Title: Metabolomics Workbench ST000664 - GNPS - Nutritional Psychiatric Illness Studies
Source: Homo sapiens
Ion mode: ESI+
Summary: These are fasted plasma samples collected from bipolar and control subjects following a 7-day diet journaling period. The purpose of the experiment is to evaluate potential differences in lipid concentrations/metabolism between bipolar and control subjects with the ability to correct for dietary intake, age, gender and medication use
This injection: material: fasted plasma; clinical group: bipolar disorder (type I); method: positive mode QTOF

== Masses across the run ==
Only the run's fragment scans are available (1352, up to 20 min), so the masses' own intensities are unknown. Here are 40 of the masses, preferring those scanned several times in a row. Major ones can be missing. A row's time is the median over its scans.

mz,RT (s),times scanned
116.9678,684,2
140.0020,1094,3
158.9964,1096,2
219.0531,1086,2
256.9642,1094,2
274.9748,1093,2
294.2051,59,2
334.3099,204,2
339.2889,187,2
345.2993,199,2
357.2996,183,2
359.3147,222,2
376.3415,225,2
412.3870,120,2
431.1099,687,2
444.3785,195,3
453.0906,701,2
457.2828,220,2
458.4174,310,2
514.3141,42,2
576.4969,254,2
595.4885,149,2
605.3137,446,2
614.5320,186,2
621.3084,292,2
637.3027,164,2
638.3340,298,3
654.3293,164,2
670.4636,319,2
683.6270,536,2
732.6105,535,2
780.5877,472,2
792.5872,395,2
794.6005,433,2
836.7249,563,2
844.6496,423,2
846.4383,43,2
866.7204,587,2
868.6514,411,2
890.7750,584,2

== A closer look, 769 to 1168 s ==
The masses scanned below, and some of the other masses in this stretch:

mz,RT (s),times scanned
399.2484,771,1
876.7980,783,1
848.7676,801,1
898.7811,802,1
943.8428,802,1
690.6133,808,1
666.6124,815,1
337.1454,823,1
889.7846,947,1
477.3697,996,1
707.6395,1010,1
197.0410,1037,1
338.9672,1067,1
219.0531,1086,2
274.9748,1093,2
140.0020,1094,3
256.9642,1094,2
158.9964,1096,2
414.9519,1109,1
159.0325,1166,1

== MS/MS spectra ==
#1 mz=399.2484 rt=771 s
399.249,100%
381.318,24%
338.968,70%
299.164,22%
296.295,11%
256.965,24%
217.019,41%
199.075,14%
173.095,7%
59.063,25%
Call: Ion formula probably C18H40O7P+.

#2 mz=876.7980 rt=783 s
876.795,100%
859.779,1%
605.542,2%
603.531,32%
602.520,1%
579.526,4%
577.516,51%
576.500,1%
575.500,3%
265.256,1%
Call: Lipid: TG 52:2 (C55H102O6, [M+NH4]+).

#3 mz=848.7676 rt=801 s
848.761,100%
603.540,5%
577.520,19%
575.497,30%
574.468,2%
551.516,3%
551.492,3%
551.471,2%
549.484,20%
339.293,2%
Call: triacylglycerol; TG 50:2; C53H98O6; [M+NH4]+.
Annotated peaks:
m/z 577.520 C37H69O4+
m/z 551.471 C34H63O5+

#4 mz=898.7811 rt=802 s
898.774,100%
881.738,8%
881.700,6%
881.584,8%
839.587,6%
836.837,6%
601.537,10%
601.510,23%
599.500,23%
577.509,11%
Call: The ion is best explained as C57H104NO6+.
Annotated peaks:
m/z 601.510 C38H67NO4+•
m/z 577.509 C36H67NO4+•

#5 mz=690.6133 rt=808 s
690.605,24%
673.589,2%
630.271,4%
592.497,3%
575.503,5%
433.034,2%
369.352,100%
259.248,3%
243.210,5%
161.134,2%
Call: CE 20:4, C47H76O2, [M+NH4]+; cholesteryl ester by its class-specific fragments.
Annotated peaks:
m/z 369.352 C27H45+
m/z 243.210 C18H27+

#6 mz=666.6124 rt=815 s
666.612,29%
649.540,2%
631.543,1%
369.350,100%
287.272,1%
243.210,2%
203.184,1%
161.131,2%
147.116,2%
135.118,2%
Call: cholesteryl ester; CE 18:2; C45H76O2; [M+NH4]+. Double-bond position and branching are not determined.

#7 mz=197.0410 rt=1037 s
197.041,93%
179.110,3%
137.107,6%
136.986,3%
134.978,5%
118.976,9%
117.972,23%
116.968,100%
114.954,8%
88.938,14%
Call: Reads as inorganic or metal-containing ion.

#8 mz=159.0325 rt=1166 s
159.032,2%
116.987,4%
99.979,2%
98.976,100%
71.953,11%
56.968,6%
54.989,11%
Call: Reads as inorganic or metal-containing ion.

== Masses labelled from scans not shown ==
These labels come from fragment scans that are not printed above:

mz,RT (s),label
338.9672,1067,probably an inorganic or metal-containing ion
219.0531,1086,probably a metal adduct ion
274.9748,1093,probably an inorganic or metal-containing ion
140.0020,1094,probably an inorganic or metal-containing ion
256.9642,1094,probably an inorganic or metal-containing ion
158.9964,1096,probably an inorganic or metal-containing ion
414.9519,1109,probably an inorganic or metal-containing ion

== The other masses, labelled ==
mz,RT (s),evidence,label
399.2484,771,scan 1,tentatively C18H40O7P+
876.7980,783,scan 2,"TG 52:2, C55H102O6 [M+NH4]+"
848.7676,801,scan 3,"TG 50:2, C53H98O6 [M+NH4]+"
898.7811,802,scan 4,C57H104NO6+
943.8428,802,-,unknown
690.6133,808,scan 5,"CE 20:4, C47H76O2 [M+NH4]+"
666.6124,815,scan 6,"CE 18:2, C45H76O2 [M+NH4]+"
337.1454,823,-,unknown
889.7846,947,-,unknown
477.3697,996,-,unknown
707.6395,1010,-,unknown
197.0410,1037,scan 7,probably an inorganic or metal-containing ion
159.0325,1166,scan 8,probably an inorganic or metal-containing ion